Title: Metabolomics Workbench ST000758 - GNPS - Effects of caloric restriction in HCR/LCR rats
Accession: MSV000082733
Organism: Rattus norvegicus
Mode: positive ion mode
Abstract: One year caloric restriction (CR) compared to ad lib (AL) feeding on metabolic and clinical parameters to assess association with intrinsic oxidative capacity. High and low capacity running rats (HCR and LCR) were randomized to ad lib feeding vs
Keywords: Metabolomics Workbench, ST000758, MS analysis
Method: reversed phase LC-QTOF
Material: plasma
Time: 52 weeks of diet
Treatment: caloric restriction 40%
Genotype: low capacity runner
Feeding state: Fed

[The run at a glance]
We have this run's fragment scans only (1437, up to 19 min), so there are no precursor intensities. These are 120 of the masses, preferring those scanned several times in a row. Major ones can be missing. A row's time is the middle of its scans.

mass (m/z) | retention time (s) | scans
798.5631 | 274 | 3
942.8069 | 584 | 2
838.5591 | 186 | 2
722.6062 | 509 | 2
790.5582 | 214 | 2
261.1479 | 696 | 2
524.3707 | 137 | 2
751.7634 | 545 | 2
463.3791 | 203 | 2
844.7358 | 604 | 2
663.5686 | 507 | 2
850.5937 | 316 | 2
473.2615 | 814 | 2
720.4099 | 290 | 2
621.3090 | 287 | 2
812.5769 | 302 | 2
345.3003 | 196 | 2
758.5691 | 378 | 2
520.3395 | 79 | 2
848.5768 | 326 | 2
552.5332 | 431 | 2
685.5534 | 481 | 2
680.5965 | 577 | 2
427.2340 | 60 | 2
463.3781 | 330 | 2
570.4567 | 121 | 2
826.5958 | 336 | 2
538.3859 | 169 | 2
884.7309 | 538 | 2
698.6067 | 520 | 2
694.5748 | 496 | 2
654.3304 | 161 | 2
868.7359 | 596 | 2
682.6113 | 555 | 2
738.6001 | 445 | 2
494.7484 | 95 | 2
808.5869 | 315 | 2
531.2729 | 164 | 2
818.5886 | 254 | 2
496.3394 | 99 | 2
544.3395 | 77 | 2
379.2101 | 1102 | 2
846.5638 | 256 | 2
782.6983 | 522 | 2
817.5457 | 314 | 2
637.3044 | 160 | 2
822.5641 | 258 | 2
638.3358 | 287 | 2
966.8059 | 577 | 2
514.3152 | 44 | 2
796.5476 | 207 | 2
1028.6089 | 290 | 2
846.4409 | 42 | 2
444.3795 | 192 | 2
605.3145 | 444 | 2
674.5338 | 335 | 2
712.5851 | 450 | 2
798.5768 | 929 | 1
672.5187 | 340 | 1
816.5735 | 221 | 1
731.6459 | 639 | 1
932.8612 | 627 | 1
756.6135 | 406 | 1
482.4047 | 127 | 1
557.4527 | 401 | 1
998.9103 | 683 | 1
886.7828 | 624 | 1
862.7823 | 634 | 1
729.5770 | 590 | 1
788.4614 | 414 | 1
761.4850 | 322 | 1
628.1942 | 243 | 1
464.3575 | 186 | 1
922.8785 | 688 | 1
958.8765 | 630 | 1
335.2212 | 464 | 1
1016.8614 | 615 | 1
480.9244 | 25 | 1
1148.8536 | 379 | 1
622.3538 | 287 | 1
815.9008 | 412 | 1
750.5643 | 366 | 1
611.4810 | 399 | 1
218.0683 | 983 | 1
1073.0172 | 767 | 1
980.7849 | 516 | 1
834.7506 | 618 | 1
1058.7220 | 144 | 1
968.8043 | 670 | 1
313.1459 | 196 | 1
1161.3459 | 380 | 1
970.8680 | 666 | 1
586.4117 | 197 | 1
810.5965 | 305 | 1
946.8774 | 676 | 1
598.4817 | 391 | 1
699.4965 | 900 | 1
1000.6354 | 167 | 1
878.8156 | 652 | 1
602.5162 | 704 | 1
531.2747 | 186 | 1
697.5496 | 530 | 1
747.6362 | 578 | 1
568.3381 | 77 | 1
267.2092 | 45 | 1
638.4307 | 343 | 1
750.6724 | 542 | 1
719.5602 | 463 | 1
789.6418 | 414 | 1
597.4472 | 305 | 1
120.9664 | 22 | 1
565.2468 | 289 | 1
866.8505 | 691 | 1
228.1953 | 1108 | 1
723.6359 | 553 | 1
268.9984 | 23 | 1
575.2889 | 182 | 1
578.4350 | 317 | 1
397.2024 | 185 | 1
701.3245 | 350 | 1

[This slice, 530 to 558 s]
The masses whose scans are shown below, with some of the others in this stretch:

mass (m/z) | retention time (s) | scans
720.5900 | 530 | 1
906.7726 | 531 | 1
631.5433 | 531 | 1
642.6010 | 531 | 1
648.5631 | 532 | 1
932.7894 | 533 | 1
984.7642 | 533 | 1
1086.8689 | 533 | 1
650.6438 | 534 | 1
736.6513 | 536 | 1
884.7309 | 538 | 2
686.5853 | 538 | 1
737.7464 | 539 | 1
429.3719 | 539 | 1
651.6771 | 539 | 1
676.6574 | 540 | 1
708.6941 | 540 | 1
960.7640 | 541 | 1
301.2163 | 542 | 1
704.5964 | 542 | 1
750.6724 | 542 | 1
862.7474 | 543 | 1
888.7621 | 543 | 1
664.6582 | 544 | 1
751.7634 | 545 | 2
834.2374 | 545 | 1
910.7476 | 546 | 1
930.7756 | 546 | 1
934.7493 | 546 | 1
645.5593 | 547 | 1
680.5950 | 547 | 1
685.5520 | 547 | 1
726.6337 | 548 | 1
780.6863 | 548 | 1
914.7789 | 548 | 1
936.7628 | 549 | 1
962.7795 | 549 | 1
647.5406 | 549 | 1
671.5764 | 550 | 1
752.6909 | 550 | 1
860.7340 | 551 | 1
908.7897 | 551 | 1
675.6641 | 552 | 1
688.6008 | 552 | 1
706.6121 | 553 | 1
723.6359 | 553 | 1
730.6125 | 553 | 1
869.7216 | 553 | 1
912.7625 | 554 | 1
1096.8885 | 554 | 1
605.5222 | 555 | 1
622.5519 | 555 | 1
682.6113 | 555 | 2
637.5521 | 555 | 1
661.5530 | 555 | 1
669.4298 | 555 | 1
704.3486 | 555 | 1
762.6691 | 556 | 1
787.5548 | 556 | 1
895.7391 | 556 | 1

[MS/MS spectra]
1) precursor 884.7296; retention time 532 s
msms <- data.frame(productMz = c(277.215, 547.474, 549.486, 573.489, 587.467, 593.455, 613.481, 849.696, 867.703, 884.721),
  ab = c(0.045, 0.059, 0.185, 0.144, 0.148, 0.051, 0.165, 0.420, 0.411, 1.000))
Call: Losses from the precursor: NH3 to 867.703, H2O + NH3 to 849.696. No formula scored well. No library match.

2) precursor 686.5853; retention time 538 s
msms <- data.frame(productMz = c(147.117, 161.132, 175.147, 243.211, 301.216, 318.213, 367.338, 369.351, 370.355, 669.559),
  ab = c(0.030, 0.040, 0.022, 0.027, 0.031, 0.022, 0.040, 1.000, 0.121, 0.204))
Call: Fragments are those of a cholesteryl ester. Mass fits CE 20:6, C47H72O2, as [M+NH4]+.
Peak formulas, by exact mass: m/z 369.351 C27H45+ | m/z 669.559 C47H73O2+ loss of NH3

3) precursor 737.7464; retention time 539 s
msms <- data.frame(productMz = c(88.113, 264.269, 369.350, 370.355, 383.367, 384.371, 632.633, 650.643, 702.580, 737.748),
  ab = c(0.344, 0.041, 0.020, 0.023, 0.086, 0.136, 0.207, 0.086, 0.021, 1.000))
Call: Low-mass fragments fit 88.113 C5H14N+. Ranked ion formulas (unconfirmed): C47H97N2O3+, score 0.42. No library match.

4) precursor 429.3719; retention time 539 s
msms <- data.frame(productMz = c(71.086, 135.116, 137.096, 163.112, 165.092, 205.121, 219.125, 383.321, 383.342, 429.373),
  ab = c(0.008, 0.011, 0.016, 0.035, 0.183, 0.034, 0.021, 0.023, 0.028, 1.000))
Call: Best ion formula, uncertain: C29H49O2+.
Peak formulas, by exact mass: m/z 71.086 C5H11+ | m/z 135.116 C10H15+ | m/z 137.096 C9H13O+ | m/z 163.112 C11H15O+ | m/z 165.092 C10H13O2+ | m/z 205.121 C13H17O2+ | m/z 429.373 precursor
Candidates for C29H48O2 [M+H]+, with the chance of each: Cc1c(C)c2c(c(C)c1O)CCC(C)(C=CCC(C)CCCC(C)CCCC(C)C)O2: 26% | C=C(C)C(CCC(C)CCCC(C)C)CCC1(C)CCc2c(C)c(O)c(C)c(C)c2O1: 3% | Cc1c(C)c2c(c(C)c1O)CCC(C)(CCCC(C)CCCC(C)CCC1CC1C)O2: 3% | something else: 68%

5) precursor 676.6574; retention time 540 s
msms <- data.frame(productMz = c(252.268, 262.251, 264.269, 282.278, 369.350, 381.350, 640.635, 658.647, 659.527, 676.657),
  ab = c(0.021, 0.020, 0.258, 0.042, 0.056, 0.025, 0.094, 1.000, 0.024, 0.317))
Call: A weak lead: Cer 44:2;O2, C44H85NO3, [M+H]+.
Peak formulas, by exact mass: m/z 264.269 C18H34N+ | m/z 282.278 C18H36NO+ | m/z 369.350 C27H45+ | m/z 640.635 C44H82NO+ loss of 2 H2O | m/z 658.647 C44H84NO2+ loss of H2O | m/z 676.657 precursor

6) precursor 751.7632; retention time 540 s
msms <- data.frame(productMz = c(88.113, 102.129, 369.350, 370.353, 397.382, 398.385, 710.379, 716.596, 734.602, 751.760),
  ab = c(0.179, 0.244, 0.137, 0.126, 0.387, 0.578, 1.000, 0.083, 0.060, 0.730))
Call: Low-mass fragments fit 102.129 C6H16N+, 88.113 C5H14N+. No formula scored well. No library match.

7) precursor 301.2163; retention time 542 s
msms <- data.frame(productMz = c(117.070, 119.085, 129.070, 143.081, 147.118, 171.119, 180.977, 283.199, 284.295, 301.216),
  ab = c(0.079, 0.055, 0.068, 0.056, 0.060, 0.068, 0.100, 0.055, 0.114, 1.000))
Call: Best ion formula, uncertain: C20H29O2+.

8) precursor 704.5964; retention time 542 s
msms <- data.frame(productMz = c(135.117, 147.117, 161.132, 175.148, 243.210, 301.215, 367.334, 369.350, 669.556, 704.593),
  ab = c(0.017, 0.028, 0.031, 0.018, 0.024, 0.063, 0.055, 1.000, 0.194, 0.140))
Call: Lipid CE 20:5;O (C47H74O3, [M+NH4]+); chains and positions are not fixed.
Peak formulas, by exact mass: m/z 301.215 C20H29O2+ | m/z 367.334 C27H43+ | m/z 369.350 C27H45+ | m/z 669.556 C47H73O2+ loss of H2O + NH3 | m/z 704.593 precursor

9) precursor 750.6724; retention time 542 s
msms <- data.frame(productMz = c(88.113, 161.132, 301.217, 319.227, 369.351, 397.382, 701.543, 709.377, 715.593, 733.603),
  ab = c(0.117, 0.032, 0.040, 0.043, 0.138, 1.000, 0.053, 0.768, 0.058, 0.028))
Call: Ion C50H88NO3+, likely [M+NH4]+ of C50H84O3; structure open. Class: Steroids and steroid derivatives.
Peak formulas, by exact mass: m/z 319.227 C20H31O3+ | m/z 369.351 C27H45+ | m/z 397.382 C29H49+

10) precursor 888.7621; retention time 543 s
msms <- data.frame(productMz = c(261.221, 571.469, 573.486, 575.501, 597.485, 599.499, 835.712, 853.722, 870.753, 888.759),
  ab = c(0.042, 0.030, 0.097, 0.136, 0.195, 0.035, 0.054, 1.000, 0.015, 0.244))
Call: Ion C55H102NO7+, likely [M+NH4]+ of C55H98O7; structure open. Class: Glycerolipids.
Peak formulas, by exact mass: m/z 261.221 C18H29O+ | m/z 573.486 C37H65O4+ | m/z 575.501 C37H67O4+ | m/z 835.712 C55H95O5+ loss of 2 H2O + NH3 | m/z 853.722 C55H97O6+ loss of H2O + NH3 | m/z 888.759 precursor

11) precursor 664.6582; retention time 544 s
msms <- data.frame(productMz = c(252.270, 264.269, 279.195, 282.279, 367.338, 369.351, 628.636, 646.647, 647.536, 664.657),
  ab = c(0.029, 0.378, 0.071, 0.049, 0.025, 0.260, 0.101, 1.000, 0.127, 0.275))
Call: The fragments point to ceramide: Cer 18:1;O2/25:0, C43H85NO3, [M+H]+.
Peak formulas, by exact mass: m/z 264.269 C18H34N+ | m/z 282.279 C18H36NO+ | m/z 628.636 C43H82NO+ loss of 2 H2O | m/z 646.647 C43H84NO2+ loss of H2O | m/z 664.657 precursor

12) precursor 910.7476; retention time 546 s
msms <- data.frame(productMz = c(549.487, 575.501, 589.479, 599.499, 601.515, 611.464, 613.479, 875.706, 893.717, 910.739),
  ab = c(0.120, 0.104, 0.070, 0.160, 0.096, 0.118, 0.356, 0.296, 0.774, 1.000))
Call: No formula scored well. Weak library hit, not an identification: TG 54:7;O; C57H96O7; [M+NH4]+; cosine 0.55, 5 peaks. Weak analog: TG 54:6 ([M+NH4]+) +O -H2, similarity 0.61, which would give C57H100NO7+.

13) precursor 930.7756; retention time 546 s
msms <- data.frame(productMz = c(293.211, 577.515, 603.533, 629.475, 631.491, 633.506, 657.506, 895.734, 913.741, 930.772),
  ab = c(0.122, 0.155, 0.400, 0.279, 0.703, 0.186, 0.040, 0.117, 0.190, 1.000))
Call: The ion is C57H104NO8+. Class: Glycerolipids.
Peak formulas, by exact mass: m/z 293.211 C18H29O3+ | m/z 577.515 C37H69O4+ | m/z 603.533 C39H71O4+ | m/z 629.475 C39H65O6+ | m/z 631.491 C39H67O6+ | m/z 633.506 C39H69O6+ | m/z 657.506 C41H69O6+ | m/z 895.734 C57H99O7+ loss of H2O + NH3 | m/z 930.772 precursor

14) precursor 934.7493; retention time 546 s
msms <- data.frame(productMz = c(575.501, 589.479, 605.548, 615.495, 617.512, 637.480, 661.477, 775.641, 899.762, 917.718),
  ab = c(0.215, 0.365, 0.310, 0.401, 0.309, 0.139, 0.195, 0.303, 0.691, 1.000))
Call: Best ion formula, uncertain: C57H101NNaO7+. This ion alone may not settle the call.
Peak formulas, by exact mass: m/z 661.477 C41H66NaO5+ | m/z 917.718 C57H98NaO7+ loss of NH3

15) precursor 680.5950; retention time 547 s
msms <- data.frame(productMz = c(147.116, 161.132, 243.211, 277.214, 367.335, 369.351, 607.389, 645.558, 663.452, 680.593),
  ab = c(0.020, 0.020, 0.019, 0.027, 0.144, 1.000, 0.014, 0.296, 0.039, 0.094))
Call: Ion C45H78NO3+, likely [M+NH4]+ of C45H74O3; structure open. Class: Steroids and steroid derivatives.
Peak formulas, by exact mass: m/z 367.335 C27H43+ | m/z 369.351 C27H45+ | m/z 645.558 C45H73O2+ loss of H2O + NH3 | m/z 680.593 precursor

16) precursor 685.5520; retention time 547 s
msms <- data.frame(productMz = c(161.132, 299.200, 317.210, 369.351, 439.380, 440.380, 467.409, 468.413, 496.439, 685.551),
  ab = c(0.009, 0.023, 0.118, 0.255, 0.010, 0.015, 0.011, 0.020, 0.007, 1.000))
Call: Comes out with scan 15, and the two masses fit one molecule, C45H74O3, as [M+NH4]+ there and [M+Na]+ here. [M+Na]+ of C45H74O3; a weak lead is CCCc1oc(CCCCCCCCC(=O)OC2CCC3(C)C(=CCC4C3CCC3(C)C(C(C)CCCC(C)C)CCC43)C2)c(C)c1C or something close to it. Class: Steroids and steroid derivatives. This ion alone may not settle the call.

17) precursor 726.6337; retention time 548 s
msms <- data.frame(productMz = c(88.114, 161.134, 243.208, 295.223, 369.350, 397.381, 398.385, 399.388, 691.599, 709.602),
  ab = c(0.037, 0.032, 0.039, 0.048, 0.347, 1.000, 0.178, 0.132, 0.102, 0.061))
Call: Best ion formula, uncertain: C47H84NO4+.
Peak formulas, by exact mass: m/z 369.350 C27H45+ | m/z 397.381 C29H49+ | m/z 399.388 C28H49N+• | m/z 691.599 C47H79O3+ loss of H2O + NH3
Candidates for C47H80O4 [M+NH4]+, with the chance of each: CCCCCC=CC=CC(CCCCCCCC(=O)OC1CCC2(C)C(=CCC3C2CCC2(C)C(C(C)CCC(CC)C(C)C)CCC32)C1)OO (in silico): 11% | something else: 89%

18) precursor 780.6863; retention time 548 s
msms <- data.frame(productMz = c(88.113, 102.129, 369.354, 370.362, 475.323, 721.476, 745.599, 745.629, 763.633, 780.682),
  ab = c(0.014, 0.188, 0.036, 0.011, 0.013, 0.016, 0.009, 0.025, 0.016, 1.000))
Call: Low-mass fragments fit 102.129 C6H16N+, 88.113 C5H14N+. No formula scored well. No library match.

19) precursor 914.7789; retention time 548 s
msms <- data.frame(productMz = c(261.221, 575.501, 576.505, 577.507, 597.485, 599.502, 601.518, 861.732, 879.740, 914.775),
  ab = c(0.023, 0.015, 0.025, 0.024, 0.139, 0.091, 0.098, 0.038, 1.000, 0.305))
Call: Best ion formula, uncertain: C57H104NO7+.
Peak formulas, by exact mass: m/z 597.485 C39H65O4+ | m/z 599.502 C39H67O4+ | m/z 601.518 C39H69O4+ | m/z 879.740 C57H99O6+ loss of H2O + NH3 | m/z 914.775 precursor

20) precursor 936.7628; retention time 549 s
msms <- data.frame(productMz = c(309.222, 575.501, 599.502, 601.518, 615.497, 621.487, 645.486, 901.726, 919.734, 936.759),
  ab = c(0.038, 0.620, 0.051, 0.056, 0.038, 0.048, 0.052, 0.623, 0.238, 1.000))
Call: The ion is C57H103NNaO7+. This ion alone may not settle the call.
Peak formulas, by exact mass: m/z 309.222 C22H29O+ | m/z 621.487 C39H66NaO4+ | m/z 919.734 C57H100NaO7+ loss of NH3 | m/z 936.759 precursor

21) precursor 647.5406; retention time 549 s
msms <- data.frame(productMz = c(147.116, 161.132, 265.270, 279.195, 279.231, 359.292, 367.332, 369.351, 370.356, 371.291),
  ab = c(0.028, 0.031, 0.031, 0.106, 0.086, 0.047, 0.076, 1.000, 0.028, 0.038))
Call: [M+H]+ of C44H70O3; a weak lead is CCCCCCCCCCOc1ccc(C(=O)OC2CCC3(C)C(=CCC4C3CCC3(C)C(C(C)CCCC(C)C)CCC43)C2)cc1 or something close to it. Class: Steroids and steroid derivatives.
Peak formulas, by exact mass: m/z 279.195 C17H27O3+ | m/z 279.231 C18H31O2+ | m/z 359.292 C24H39O2+ | m/z 369.351 C27H45+
Candidates for C44H70O3 [M+H]+, with the chance of each: CCCCCCCCCCOc1ccc(C(=O)OC2CCC3(C)C(=CCC4C3CCC3(C)C(C(C)CCCC(C)C)CCC43)C2)cc1: 26% | CC(C)CCCC(C)C1CCC2C3CC=C4CC(OC(=O)CCCCCCCCCCOc5ccccc5)CCC4(C)C3CCC12C (in silico): 4% | CC(C)CCCC(C)C1CCC2C3CC=C4CC(OC(=O)CCc5cc(C(C)(C)C)c(O)c(C(C)(C)C)c5)CCC4(C)C3CCC12C (in silico): 3% | something else: 67%

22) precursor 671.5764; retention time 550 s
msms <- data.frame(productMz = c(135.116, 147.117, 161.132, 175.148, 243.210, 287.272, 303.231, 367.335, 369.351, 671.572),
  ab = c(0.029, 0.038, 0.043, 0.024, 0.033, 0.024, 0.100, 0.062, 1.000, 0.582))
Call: A weak lead: CE 20:5, C47H74O2, [M+H]+.
Peak formulas, by exact mass: m/z 161.132 C12H17+ | m/z 303.231 C20H31O2+ | m/z 367.335 C27H43+ | m/z 369.351 C27H45+ | m/z 671.572 precursor

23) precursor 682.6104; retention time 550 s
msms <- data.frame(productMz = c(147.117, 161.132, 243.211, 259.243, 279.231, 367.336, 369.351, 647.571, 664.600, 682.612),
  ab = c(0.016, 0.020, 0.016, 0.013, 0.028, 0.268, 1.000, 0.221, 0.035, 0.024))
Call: Lipid CE 18:2;O (C45H76O3, [M+NH4]+); chains and positions are not fixed.
Peak formulas, by exact mass: m/z 367.336 C27H43+ | m/z 369.351 C27H45+ | m/z 682.612 precursor

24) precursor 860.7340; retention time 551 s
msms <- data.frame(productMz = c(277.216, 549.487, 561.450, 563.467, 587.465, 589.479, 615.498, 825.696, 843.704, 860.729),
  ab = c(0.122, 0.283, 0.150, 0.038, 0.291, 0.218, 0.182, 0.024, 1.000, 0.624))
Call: Best ion formula, uncertain: C53H98NO7+.
Peak formulas, by exact mass: m/z 277.216 C18H29O2+ | m/z 549.487 C35H65O4+ | m/z 561.450 C35H61O5+ | m/z 587.465 C37H63O5+ | m/z 589.479 C37H65O5+ | m/z 615.498 C39H67O5+ | m/z 843.704 C53H95O7+ loss of NH3 | m/z 860.729 precursor

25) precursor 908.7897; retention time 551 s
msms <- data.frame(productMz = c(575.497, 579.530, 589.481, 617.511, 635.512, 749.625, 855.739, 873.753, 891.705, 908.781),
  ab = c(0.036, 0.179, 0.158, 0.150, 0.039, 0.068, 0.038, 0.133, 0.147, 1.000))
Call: Losses from the precursor: H2O + NH3 to 873.753. No formula scored well. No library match.

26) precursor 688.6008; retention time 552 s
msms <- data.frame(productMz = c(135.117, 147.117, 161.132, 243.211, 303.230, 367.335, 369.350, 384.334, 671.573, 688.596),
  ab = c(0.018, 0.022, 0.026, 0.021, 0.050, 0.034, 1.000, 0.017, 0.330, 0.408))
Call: Appears at about the same time as scan 22, and the two masses fit one molecule, C47H74O2, as [M+H]+ there and [M+NH4]+ here. Fragments are those of a cholesteryl ester. Mass fits CE 20:5, C47H74O2, as [M+NH4]+.
Peak formulas, by exact mass: m/z 369.350 C27H45+ | m/z 671.573 C47H75O2+ loss of NH3 | m/z 688.596 precursor

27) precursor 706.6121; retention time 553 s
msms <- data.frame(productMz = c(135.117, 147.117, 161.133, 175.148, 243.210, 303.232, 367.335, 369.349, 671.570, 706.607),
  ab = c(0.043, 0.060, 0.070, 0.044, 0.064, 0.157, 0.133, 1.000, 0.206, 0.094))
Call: Lipid CE 20:4;O (C47H76O3, [M+NH4]+); chains and positions are not fixed.
Peak formulas, by exact mass: m/z 135.117 C10H15+ | m/z 147.117 C11H15+ | m/z 161.133 C12H17+ | m/z 175.148 C13H19+ | m/z 243.210 C18H27+ | m/z 303.232 C20H31O2+ | m/z 367.335 C27H43+ | m/z 369.349 C27H45+ | m/z 706.607 precursor

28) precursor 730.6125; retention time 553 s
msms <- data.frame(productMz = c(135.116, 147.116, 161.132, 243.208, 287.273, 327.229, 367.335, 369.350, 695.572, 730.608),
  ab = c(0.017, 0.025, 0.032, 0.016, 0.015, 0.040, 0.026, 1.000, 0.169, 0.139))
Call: Likely the lipid CE 22:6;O (C49H76O3, [M+NH4]+).
Peak formulas, by exact mass: m/z 369.350 C27H45+ | m/z 695.572 C49H75O2+ loss of H2O + NH3 | m/z 730.608 precursor

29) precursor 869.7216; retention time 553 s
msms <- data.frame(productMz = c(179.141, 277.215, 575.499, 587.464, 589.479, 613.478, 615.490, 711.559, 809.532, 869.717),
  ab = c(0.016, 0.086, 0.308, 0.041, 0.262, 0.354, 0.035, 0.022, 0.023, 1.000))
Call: Best ion formula, uncertain: C55H97O7+.
Peak formulas, by exact mass: m/z 277.215 C18H29O2+ | m/z 587.464 C37H63O5+ | m/z 589.479 C37H65O5+ | m/z 613.478 C39H65O5+ | m/z 711.559 C45H75O6+ | m/z 869.717 precursor

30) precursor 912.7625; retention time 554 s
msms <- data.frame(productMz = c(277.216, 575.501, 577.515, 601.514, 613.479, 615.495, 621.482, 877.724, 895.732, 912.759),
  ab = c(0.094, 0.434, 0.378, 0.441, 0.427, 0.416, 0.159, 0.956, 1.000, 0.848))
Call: Best ion formula, uncertain: C57H102NO7+.
Peak formulas, by exact mass: m/z 277.216 C18H29O2+ | m/z 575.501 C37H67O4+ | m/z 577.515 C37H69O4+ | m/z 613.479 C39H65O5+ | m/z 615.495 C39H67O5+ | m/z 877.724 C57H97O6+ loss of H2O + NH3 | m/z 895.732 C57H99O7+ loss of NH3 | m/z 912.759 precursor

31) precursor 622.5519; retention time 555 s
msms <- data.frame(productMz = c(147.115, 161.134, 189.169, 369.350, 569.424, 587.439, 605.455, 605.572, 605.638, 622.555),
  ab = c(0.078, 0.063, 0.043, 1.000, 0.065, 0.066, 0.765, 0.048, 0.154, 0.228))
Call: CE 15:3, C42H68O2, [M+NH4]+; cholesteryl ester by its class-specific fragments. Double-bond position and branching are not determined.
Peak formulas, by exact mass: m/z 161.134 C12H17+ | m/z 369.350 C27H45+ | m/z 622.555 precursor

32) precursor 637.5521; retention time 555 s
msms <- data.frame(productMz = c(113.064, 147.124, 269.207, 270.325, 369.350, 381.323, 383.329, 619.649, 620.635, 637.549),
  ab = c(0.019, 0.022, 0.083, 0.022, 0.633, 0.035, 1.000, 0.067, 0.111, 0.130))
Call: Best ion formula, uncertain: C43H73O3+. This ion alone may not settle the call.
Peak formulas, by exact mass: m/z 369.350 C27H45+ | m/z 383.329 C27H43O+ | m/z 637.549 precursor

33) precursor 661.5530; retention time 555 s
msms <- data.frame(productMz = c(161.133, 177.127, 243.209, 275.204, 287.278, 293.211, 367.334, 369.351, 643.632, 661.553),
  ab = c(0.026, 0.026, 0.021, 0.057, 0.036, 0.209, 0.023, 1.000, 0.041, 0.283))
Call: A weak lead: CE 18:4;O, C45H72O3, [M+H]+. This scan alone may not settle the call.
Peak formulas, by exact mass: m/z 293.211 C18H29O3+ | m/z 369.351 C27H45+ | m/z 661.553 precursor

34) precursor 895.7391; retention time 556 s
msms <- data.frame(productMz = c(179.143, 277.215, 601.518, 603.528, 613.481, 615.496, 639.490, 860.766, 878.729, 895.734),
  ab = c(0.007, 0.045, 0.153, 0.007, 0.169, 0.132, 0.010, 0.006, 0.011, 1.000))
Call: Best ion formula, uncertain: C57H99O7+. This ion alone may not settle the call.
Peak formulas, by exact mass: m/z 179.143 C12H19O+ | m/z 277.215 C18H29O2+ | m/z 601.518 C39H69O4+ | m/z 613.481 C39H65O5+ | m/z 615.496 C39H67O5+ | m/z 895.734 precursor

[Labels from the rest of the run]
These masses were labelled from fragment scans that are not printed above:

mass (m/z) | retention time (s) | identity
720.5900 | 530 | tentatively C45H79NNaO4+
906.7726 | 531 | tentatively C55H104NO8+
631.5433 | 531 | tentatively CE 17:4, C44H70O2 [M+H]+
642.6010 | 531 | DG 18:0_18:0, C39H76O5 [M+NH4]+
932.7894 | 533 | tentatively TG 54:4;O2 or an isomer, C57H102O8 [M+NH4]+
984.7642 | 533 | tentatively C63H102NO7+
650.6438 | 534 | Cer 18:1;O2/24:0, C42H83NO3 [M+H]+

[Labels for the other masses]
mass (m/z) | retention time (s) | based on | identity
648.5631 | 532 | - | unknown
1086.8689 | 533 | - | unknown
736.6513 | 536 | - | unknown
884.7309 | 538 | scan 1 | unknown
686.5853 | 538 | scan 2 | CE 20:6, C47H72O2 [M+NH4]+
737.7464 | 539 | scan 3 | unknown
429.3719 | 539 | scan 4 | tentatively C29H49O2+
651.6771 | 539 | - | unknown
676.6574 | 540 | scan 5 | tentatively Cer 44:2;O2, C44H85NO3 [M+H]+
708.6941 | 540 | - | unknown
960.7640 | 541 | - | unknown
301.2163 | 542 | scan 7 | tentatively C20H29O2+
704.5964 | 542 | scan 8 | CE 20:5;O, C47H74O3 [M+NH4]+
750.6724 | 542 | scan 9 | probably C50H84O3 [M+NH4]+
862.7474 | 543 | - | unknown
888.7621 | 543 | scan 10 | probably C55H98O7 [M+NH4]+
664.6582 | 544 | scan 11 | Cer 18:1;O2/25:0, C43H85NO3 [M+H]+
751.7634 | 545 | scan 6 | unknown
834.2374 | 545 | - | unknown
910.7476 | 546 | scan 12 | unknown
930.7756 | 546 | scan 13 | C57H104NO8+
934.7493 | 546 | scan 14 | tentatively C57H101NNaO7+
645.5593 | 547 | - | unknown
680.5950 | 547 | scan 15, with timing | probably [M+NH4]+ of the molecule that gives 685.5520 (C45H74O3)
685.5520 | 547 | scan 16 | tentatively CCCc1oc(CCCCCCCCC(=O)OC2CCC3(C)C(=CCC4C3CCC3(C)C(C(C)CCCC(C)C)CCC43)C2)c(C)c1C or an isomer, C45H74O3 [M+Na]+
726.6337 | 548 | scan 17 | tentatively C47H84NO4+
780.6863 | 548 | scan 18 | unknown
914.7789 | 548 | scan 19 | tentatively C57H104NO7+
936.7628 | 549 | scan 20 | probably C57H103NNaO7+
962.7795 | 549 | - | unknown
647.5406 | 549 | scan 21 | tentatively CCCCCCCCCCOc1ccc(C(=O)OC2CCC3(C)C(=CCC4C3CCC3(C)C(C(C)CCCC(C)C)CCC43)C2)cc1 or an isomer, C44H70O3 [M+H]+
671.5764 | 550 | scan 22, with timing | probably [M+H]+ of the molecule that gives 688.6008 (CE 20:5)
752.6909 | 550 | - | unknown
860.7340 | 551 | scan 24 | tentatively C53H98NO7+
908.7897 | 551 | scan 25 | unknown
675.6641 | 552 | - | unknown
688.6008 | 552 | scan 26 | CE 20:5, C47H74O2 [M+NH4]+
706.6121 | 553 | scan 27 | CE 20:4;O, C47H76O3 [M+NH4]+
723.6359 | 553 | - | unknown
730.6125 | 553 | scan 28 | likely CE 22:6;O, C49H76O3 [M+NH4]+
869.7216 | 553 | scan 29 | tentatively C55H97O7+
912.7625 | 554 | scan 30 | tentatively C57H102NO7+
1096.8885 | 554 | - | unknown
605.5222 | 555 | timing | probably [M+H]+ of the molecule that gives 622.5519 (CE 15:3)
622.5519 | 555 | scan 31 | CE 15:3, C42H68O2 [M+NH4]+
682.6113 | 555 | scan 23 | CE 18:2;O, C45H76O3 [M+NH4]+
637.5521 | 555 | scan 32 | tentatively C43H73O3+
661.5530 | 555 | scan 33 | tentatively CE 18:4;O, C45H72O3 [M+H]+
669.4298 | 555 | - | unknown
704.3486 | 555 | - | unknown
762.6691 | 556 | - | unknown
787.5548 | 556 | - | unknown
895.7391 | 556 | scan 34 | tentatively C57H99O7+

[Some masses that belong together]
- At 547 s, 2 masses probably come from one molecule, tentatively CCCc1oc(CCCCCCCCC(=O)OC2CCC3(C)C(=CCC4C3CCC3(C)C(C(C)CCCC(C)C)CCC43)C2)c(C)c1C or an isomer (C45H74O3): 685.5520 [M+Na]+ and 680.5950 [M+NH4]+.
- At 552 s, 2 masses probably come from one molecule, CE 20:5 (C47H74O2): 688.6008 [M+NH4]+ and 671.5764 [M+H]+.
- At 555 s, 2 masses probably come from one molecule, CE 15:3 (C42H68O2): 622.5519 [M+NH4]+ and 605.5222 [M+H]+.